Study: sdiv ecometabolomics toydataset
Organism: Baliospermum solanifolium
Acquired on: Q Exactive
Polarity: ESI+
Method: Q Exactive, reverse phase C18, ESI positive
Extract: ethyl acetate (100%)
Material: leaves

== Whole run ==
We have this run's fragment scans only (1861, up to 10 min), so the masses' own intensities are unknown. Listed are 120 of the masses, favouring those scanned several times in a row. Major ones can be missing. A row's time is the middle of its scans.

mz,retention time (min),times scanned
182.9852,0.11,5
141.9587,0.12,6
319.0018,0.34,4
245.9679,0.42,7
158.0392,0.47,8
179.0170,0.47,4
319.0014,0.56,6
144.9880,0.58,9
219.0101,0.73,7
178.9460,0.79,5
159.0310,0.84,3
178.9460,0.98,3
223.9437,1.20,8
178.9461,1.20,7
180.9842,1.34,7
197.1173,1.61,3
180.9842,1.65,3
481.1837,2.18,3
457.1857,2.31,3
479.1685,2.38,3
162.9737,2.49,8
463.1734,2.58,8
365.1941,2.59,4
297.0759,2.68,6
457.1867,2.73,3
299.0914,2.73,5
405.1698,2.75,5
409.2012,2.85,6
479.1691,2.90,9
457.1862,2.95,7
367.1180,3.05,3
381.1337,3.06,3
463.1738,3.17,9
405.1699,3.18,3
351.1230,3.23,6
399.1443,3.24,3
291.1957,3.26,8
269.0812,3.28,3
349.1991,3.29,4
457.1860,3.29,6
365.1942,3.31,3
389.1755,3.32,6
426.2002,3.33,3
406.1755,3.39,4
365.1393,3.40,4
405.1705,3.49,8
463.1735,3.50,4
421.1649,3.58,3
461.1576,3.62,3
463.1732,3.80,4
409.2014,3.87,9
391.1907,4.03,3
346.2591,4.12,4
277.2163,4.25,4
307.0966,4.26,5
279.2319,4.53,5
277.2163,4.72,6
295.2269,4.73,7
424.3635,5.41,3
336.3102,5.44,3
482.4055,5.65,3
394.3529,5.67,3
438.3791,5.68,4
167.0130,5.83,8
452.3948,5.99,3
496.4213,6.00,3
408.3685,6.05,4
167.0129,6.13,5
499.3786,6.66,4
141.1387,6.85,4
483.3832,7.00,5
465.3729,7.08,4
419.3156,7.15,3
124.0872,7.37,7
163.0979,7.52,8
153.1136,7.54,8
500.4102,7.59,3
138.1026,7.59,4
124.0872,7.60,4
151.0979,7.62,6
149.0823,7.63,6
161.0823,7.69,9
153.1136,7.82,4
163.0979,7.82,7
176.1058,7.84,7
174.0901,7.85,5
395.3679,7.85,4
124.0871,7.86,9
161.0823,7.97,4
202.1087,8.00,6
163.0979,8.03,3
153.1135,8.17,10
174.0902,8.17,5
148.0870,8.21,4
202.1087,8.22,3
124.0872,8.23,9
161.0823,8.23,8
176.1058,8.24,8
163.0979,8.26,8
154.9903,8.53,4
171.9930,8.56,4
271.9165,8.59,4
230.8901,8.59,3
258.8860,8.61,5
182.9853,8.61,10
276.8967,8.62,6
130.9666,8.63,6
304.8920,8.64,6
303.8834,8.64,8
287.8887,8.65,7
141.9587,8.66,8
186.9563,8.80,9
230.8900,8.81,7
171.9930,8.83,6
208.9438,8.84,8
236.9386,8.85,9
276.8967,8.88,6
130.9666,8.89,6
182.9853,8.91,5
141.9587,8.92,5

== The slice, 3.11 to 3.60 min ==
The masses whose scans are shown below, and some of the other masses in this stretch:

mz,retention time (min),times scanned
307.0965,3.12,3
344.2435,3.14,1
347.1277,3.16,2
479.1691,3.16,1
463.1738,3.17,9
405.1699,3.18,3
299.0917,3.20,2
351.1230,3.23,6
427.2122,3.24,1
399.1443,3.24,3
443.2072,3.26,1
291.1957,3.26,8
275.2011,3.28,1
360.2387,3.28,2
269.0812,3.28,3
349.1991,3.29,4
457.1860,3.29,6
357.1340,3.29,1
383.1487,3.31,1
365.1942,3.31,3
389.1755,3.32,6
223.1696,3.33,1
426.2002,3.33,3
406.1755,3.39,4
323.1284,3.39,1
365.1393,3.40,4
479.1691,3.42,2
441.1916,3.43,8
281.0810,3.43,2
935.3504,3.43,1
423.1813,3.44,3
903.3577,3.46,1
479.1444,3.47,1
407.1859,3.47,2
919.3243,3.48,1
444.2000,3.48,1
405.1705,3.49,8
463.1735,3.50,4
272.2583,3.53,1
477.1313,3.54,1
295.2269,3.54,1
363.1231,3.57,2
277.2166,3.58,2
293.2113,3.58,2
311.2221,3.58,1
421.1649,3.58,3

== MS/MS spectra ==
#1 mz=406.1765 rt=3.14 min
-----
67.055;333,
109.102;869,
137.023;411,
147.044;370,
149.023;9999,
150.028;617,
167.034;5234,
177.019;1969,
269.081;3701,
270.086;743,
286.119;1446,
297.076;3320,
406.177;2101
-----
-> Formula candidates: C23H24N3O4+, score 0.82. Top candidate: [M+H]+ of C23H23N3O4. If C23H24N3O4+: fragments: 286.119 C15H16N3O3+, 269.081 C16H13O4+, 177.019 C9H5O4+, 167.034 C8H7O4+, 149.023 C8H5O3+, 137.023 C7H5O3+, 109.102 C8H13+.

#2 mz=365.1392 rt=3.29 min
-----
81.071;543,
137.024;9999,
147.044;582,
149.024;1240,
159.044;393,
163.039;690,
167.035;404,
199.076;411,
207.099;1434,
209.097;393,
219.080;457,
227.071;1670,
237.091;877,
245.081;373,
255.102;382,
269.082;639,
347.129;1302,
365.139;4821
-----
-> Tentative composition C22H21O5+.
Peak formulas, by exact mass: 81.071 = C6H9+; 137.024 = C7H5O3+; 147.044 = C9H7O2+; 149.024 = C8H5O3+; 163.039 = C9H7O3+; 167.035 = C8H7O4+; 199.076 = C13H11O2+; 219.080 = C16H11O+; 227.071 = C14H11O3+; 237.091 = C16H13O2+; 269.082 = C16H13O4+; 347.129 = C22H19O4+; 365.139 = C22H21O5+ (precursor)

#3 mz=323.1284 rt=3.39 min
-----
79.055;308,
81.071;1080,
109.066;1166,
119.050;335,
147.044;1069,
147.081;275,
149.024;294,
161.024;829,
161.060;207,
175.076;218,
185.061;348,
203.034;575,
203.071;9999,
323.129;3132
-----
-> Putatively Isobavachromene (C20H18O4, [M+H]+): CC1(C)C=Cc2c(ccc(C(=O)C=Cc3ccc(O)cc3)c2O)O1 Regioisomers cannot be ruled out by MS2. (Phenylpropanoids and polyketides > Linear 1,3-diarylpropanoids).
Peak formulas, by exact mass: 79.055 = C6H7+; 81.071 = C6H9+; 109.066 = C7H9O+; 119.050 = C8H7O+; 147.044 = C9H7O2+ coumaroyl acylium; 147.081 = C10H11O+; 149.024 = C8H5O3+; 161.024 = C9H5O3+; 161.060 = C10H9O2+; 175.076 = C11H11O2+; 185.061 = C12H9O2+; 203.071 = C12H11O3+; 323.129 = C20H19O4+ (precursor)

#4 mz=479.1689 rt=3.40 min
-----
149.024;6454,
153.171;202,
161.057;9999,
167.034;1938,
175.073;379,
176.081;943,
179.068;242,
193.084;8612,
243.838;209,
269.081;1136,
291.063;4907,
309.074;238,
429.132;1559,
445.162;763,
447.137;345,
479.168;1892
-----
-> C25H28NaO8+; most likely C25H28O8 as [M+Na]+. No structure assigned. Another ion of the same compound would help confirm this.
Peak formulas, by exact mass: 149.024 = C8H5O3+; 161.057 = C8H10NaO2+; 167.034 = C8H7O4+; 193.084 = C9H14NaO3+; 269.081 = C16H13O4+; 291.063 = C16H12NaO4+; 479.168 = C25H28NaO8+ (precursor)

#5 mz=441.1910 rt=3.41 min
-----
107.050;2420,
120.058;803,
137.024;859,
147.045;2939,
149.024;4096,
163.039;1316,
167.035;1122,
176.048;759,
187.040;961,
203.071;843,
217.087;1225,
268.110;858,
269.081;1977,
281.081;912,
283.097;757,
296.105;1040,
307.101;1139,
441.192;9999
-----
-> Tentative composition C25H29O7+.
Peak formulas, by exact mass: 107.050 = C7H7O+; 120.058 = C8H8O+•; 137.024 = C7H5O3+; 147.045 = C9H7O2+; 149.024 = C8H5O3+; 163.039 = C9H7O3+; 167.035 = C8H7O4+; 176.048 = C10H8O3+•; 187.040 = C11H7O3+; 203.071 = C12H11O3+; 217.087 = C13H13O3+; 268.110 = C17H16O3+•; 269.081 = C16H13O4+; 281.081 = C17H13O4+; 283.097 = C17H15O4+; 296.105 = C18H16O4+•; 441.192 = C25H29O7+ (precursor)

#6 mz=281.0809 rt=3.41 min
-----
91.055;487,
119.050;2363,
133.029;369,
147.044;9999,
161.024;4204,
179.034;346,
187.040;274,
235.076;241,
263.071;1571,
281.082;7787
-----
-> Ion formula C17H13O4+; adduct and structure open. Likely class: Linear 1,3-diarylpropanoids. May be an in-source fragment.
Peak formulas, by exact mass: 91.055 = C7H7+; 119.050 = C8H7O+; 147.044 = C9H7O2+; 161.024 = C9H5O3+; 263.071 = C17H11O3+; 281.082 = C17H13O4+ (precursor)

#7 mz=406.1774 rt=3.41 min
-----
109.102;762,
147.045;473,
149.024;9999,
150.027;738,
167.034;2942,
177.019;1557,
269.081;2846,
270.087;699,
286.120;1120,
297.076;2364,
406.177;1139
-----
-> Formula C21H25F2N3OS ([M+H]+), rings plus double bonds: 10. No structure assigned.
Peak formulas, by exact mass: 109.102 = C8H13+; 149.024 = C6H7F2S+; 167.034 = C6H9F2OS+; 177.019 = C7H7F2OS+; 286.120 = C13H18F2N3S+; 297.076 = C13H13F2N3OS+•; 406.177 = C21H26F2N3OS+ (precursor)

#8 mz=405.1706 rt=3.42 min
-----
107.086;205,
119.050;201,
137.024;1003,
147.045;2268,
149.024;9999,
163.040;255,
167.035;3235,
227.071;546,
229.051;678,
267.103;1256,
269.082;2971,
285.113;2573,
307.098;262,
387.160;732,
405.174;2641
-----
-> Ion formula C25H25O5+; adduct and structure open.
Peak formulas, by exact mass: 137.024 = C7H5O3+; 147.045 = C9H7O2+; 149.024 = C8H5O3+; 167.035 = C8H7O4+; 227.071 = C14H11O3+; 229.051 = C13H9O4+; 267.103 = C17H15O3+; 269.082 = C16H13O4+; 285.113 = C17H17O4+; 387.160 = C25H23O4+; 405.174 = C25H25O5+ (precursor)

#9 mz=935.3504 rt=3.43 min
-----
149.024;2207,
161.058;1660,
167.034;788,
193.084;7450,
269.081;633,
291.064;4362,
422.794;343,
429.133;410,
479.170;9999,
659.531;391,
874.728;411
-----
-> Appears at about the same time as scan 4, and together they fit one molecule, C25H28O8, as [M+Na]+ there and [2M+Na]+ here. So this ion is probably C50H56NaO16+.
Peak formulas, by exact mass: 149.024 = C8H5O3+; 161.058 = C8H10NaO2+; 167.034 = C8H7O4+; 193.084 = C9H14NaO3+; 269.081 = C16H13O4+; 291.064 = C16H12NaO4+; 429.133 = C24H22NaO6+

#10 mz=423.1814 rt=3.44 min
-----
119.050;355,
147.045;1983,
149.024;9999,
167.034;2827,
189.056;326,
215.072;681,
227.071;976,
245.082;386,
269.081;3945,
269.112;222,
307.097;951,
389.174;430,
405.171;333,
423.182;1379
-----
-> Ion formula C25H27O6+; adduct and structure open. May be an in-source fragment.
Peak formulas, by exact mass: 147.045 = C9H7O2+; 149.024 = C8H5O3+; 167.034 = C8H7O4+; 215.072 = C13H11O3+; 227.071 = C14H11O3+; 269.081 = C16H13O4+; 307.097 = C19H15O4+; 423.182 = C25H27O6+ (precursor)

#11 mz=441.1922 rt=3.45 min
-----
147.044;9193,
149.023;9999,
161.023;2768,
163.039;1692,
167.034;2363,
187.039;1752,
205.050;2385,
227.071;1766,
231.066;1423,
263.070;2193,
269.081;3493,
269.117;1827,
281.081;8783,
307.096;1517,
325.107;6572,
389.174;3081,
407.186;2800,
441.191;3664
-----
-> C25H29O7+; most likely C25H28O7 as [M+H]+. No structure assigned.
Peak formulas, by exact mass: 147.044 = C9H7O2+; 149.023 = C8H5O3+; 161.023 = C9H5O3+; 163.039 = C9H7O3+; 167.034 = C8H7O4+; 187.039 = C11H7O3+; 205.050 = C11H9O4+; 227.071 = C14H11O3+; 231.066 = C13H11O4+; 263.070 = C17H11O3+; 269.081 = C16H13O4+; 269.117 = C17H17O3+; 281.081 = C17H13O4+; 325.107 = C19H17O5+; 441.191 = C25H29O7+ (precursor)

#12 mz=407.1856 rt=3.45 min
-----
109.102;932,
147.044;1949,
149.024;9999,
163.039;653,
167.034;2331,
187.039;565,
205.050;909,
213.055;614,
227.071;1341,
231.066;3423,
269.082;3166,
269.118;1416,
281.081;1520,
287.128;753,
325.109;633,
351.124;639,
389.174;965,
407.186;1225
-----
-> Ion formula C25H27O5+; adduct and structure open.
Peak formulas, by exact mass: 109.102 = C8H13+; 147.044 = C9H7O2+; 149.024 = C8H5O3+; 163.039 = C9H7O3+; 167.034 = C8H7O4+; 187.039 = C11H7O3+; 205.050 = C11H9O4+; 213.055 = C13H9O3+; 227.071 = C14H11O3+; 231.066 = C13H11O4+; 269.082 = C16H13O4+; 269.118 = C17H17O3+; 281.081 = C17H13O4+; 287.128 = C17H19O4+; 325.109 = C19H17O5+; 351.124 = C21H19O5+; 407.186 = C25H27O5+ (precursor)

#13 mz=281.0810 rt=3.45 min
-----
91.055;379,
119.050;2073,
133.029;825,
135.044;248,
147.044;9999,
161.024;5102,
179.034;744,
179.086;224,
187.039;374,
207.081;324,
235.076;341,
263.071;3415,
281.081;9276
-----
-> Ion formula C17H13O4+; adduct and structure open. Likely class: Linear 1,3-diarylpropanoids. May be an in-source fragment.
Peak formulas, by exact mass: 119.050 = C8H7O+; 133.029 = C8H5O2+; 147.044 = C9H7O2+; 161.024 = C9H5O3+; 179.034 = C9H7O4+; 263.071 = C17H11O3+; 281.081 = C17H13O4+ (precursor)

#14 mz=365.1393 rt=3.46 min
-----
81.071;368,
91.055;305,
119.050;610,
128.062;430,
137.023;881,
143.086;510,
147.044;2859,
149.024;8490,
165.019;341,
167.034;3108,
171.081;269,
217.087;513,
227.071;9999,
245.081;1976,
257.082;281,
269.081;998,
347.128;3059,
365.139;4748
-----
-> Tentative composition C22H21O5+.
Peak formulas, by exact mass: 119.050 = C8H7O+; 137.023 = C7H5O3+; 143.086 = C11H11+; 147.044 = C9H7O2+; 149.024 = C8H5O3+; 167.034 = C8H7O4+; 217.087 = C13H13O3+; 227.071 = C14H11O3+; 245.081 = C14H13O4+; 269.081 = C16H13O4+; 347.128 = C22H19O4+; 365.139 = C22H21O5+ (precursor)

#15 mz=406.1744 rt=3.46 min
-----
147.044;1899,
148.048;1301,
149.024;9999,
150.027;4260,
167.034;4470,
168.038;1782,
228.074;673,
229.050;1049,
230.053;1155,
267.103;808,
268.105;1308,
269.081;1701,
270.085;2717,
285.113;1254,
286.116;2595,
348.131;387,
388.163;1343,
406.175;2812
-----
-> Tentative composition C25H25O5+. The selected precursor is its M+1 isotope peak.

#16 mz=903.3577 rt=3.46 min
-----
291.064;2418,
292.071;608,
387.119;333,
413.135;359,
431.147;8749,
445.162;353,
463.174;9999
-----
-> Tentative composition C50H56NaO14+.
Peak formulas, by exact mass: 291.064 = C16H12NaO4+; 431.147 = C24H24NaO6+; 463.174 = C25H28NaO7+

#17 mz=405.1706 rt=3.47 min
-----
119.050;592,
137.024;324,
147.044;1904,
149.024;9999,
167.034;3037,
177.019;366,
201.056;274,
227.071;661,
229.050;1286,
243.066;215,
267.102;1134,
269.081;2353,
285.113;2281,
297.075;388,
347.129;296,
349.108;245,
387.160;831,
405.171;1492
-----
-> Ion formula C25H25O5+; adduct and structure open.
Peak formulas, by exact mass: 119.050 = C8H7O+; 147.044 = C9H7O2+; 149.024 = C8H5O3+; 167.034 = C8H7O4+; 227.071 = C14H11O3+; 229.050 = C13H9O4+; 267.102 = C17H15O3+; 269.081 = C16H13O4+; 285.113 = C17H17O4+; 387.160 = C25H23O4+; 405.171 = C25H25O5+ (precursor)

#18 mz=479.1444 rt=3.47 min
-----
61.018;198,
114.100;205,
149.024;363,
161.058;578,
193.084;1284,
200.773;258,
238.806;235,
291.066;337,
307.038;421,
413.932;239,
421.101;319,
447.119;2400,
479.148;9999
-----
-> Formula candidates: C21H29NaO9P+, score 0.56. Top candidate: [M+Na]+ of C21H29O9P. If C21H29NaO9P+: fragment formulas: 447.119 C20H25NaO8P+, 307.038 C14H12O6P+, 291.066 C18H11O4+, 193.084 C9H14NaO3+, 161.058 C8H10NaO2+, 149.024 C8H5O3+. Neutral losses: CH4O to 447.119.

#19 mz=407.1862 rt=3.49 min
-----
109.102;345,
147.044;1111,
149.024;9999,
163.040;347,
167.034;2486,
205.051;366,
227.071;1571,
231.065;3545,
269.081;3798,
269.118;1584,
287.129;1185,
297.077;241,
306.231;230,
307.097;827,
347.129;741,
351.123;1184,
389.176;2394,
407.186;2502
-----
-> Ion formula C25H27O5+; adduct and structure open.
Peak formulas, by exact mass: 147.044 = C9H7O2+; 149.024 = C8H5O3+; 167.034 = C8H7O4+; 227.071 = C14H11O3+; 231.065 = C13H11O4+; 269.081 = C16H13O4+; 269.118 = C17H17O3+; 287.129 = C17H19O4+; 307.097 = C19H15O4+; 347.129 = C22H19O4+; 351.123 = C21H19O5+; 389.176 = C25H25O4+; 407.186 = C25H27O5+ (precursor)

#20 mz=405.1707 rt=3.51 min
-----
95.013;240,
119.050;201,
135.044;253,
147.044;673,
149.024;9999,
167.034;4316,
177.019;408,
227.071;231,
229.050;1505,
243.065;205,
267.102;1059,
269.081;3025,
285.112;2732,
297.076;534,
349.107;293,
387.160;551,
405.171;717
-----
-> Ion formula C25H25O5+; adduct and structure open.
Peak formulas, by exact mass: 147.044 = C9H7O2+; 149.024 = C8H5O3+; 167.034 = C8H7O4+; 177.019 = C9H5O4+; 229.050 = C13H9O4+; 267.102 = C17H15O3+; 269.081 = C16H13O4+; 285.112 = C17H17O4+; 297.076 = C17H13O5+; 387.160 = C25H23O4+; 405.171 = C25H25O5+ (precursor)

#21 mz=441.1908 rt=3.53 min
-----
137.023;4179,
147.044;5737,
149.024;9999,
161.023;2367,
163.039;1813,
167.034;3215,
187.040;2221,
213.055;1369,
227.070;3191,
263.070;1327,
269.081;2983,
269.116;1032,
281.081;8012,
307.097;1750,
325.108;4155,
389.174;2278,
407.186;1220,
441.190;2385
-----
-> C25H29O7+; most likely C25H28O7 as [M+H]+. No structure assigned.
Peak formulas, by exact mass: 137.023 = C7H5O3+; 147.044 = C9H7O2+; 149.024 = C8H5O3+; 161.023 = C9H5O3+; 163.039 = C9H7O3+; 167.034 = C8H7O4+; 187.040 = C11H7O3+; 213.055 = C13H9O3+; 227.070 = C14H11O3+; 263.070 = C17H11O3+; 269.081 = C16H13O4+; 281.081 = C17H13O4+; 307.097 = C19H15O4+; 325.108 = C19H17O5+; 441.190 = C25H29O7+ (precursor)

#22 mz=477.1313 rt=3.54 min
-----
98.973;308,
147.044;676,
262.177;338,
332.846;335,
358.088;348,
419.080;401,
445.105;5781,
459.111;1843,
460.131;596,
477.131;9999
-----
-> C25H26KO7+; most likely C25H26O7 as [M+K]+. No structure assigned. Another ion of the same compound would help confirm this.
Peak formulas, by exact mass: 147.044 = C9H7O2+; 445.105 = C24H22KO6+; 460.131 = C25H25KO6+•; 477.131 = C25H26KO7+ (precursor)

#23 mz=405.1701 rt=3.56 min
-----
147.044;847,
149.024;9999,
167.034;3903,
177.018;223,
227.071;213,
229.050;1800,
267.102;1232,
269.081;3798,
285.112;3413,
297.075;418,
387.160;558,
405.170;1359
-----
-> Ion formula C25H25O5+; adduct and structure open.
Peak formulas, by exact mass: 147.044 = C9H7O2+; 149.024 = C8H5O3+; 167.034 = C8H7O4+; 229.050 = C13H9O4+; 267.102 = C17H15O3+; 269.081 = C16H13O4+; 387.160 = C25H23O4+; 405.170 = C25H25O5+ (precursor)

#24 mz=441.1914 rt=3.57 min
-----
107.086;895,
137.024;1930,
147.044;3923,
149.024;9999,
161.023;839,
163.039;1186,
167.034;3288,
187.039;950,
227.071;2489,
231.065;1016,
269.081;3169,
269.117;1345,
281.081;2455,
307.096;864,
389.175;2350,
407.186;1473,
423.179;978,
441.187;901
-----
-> Ion formula C25H29O7+; adduct and structure open.
Peak formulas, by exact mass: 107.086 = C8H11+; 137.024 = C7H5O3+; 147.044 = C9H7O2+; 149.024 = C8H5O3+; 161.023 = C9H5O3+; 163.039 = C9H7O3+; 167.034 = C8H7O4+; 187.039 = C11H7O3+; 227.071 = C14H11O3+; 231.065 = C13H11O4+; 269.081 = C16H13O4+; 269.117 = C17H17O3+; 281.081 = C17H13O4+; 441.187 = C25H29O7+ (precursor)

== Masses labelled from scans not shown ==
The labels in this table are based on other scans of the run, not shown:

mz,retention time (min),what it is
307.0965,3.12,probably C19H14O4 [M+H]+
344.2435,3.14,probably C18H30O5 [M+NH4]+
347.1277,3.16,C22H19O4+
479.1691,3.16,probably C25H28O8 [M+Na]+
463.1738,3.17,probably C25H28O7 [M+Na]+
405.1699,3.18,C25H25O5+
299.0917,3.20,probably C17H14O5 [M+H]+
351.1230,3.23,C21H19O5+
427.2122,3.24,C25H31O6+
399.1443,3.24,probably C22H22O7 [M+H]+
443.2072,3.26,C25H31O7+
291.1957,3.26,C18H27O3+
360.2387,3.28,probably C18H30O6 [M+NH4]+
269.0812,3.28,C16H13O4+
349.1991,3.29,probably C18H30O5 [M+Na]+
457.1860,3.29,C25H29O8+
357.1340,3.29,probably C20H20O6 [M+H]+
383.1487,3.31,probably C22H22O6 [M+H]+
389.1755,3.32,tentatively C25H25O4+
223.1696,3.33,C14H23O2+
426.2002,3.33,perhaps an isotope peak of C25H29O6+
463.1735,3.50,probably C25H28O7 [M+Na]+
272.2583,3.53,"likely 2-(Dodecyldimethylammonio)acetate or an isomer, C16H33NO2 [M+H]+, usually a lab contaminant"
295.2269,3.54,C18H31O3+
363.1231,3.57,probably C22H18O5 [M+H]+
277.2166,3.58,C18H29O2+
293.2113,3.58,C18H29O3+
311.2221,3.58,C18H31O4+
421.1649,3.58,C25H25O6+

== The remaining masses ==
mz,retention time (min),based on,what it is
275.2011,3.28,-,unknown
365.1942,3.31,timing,probably [M+Na]+ of the molecule that gives 360.2387 (C18H30O6)
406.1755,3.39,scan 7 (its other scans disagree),probably C21H25F2N3OS [M+H]+
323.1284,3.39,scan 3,"putatively Isobavachromene, C20H18O4 [M+H]+"
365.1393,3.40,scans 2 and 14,tentatively C22H21O5+
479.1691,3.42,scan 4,probably C25H28O8 [M+Na]+
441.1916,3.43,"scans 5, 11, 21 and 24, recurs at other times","probably C25H28O7 [M+H]+ (perhaps background, or a peak's tail)"
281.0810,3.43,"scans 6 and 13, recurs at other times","C17H13O4+ (perhaps background, or a peak's tail)"
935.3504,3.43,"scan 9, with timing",probably [2M+Na]+ of the molecule that gives 479.1691 (C25H28O8)
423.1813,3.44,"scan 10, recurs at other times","C25H27O6+ (perhaps background, or a peak's tail)"
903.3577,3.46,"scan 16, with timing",probably [2M+Na]+ of the molecule that gives 463.1735 (C25H28O7)
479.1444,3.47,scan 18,unknown
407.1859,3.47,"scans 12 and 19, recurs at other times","C25H27O5+ (perhaps background, or a peak's tail)"
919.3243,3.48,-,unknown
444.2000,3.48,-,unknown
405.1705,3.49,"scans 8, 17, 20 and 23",C25H25O5+
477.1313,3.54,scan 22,probably C25H26O7 [M+K]+

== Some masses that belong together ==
- At 3.28 min, 2 masses probably come from one molecule, C18H30O6: 360.2387 [M+NH4]+ and 365.1942 [M+Na]+.
- At 3.42 min, 2 masses probably come from one molecule, C25H28O8: 479.1691 [M+Na]+ and 935.3504 [2M+Na]+.
- At 3.50 min, 2 masses probably come from one molecule, C25H28O7: 463.1735 [M+Na]+ and 903.3577 [2M+Na]+.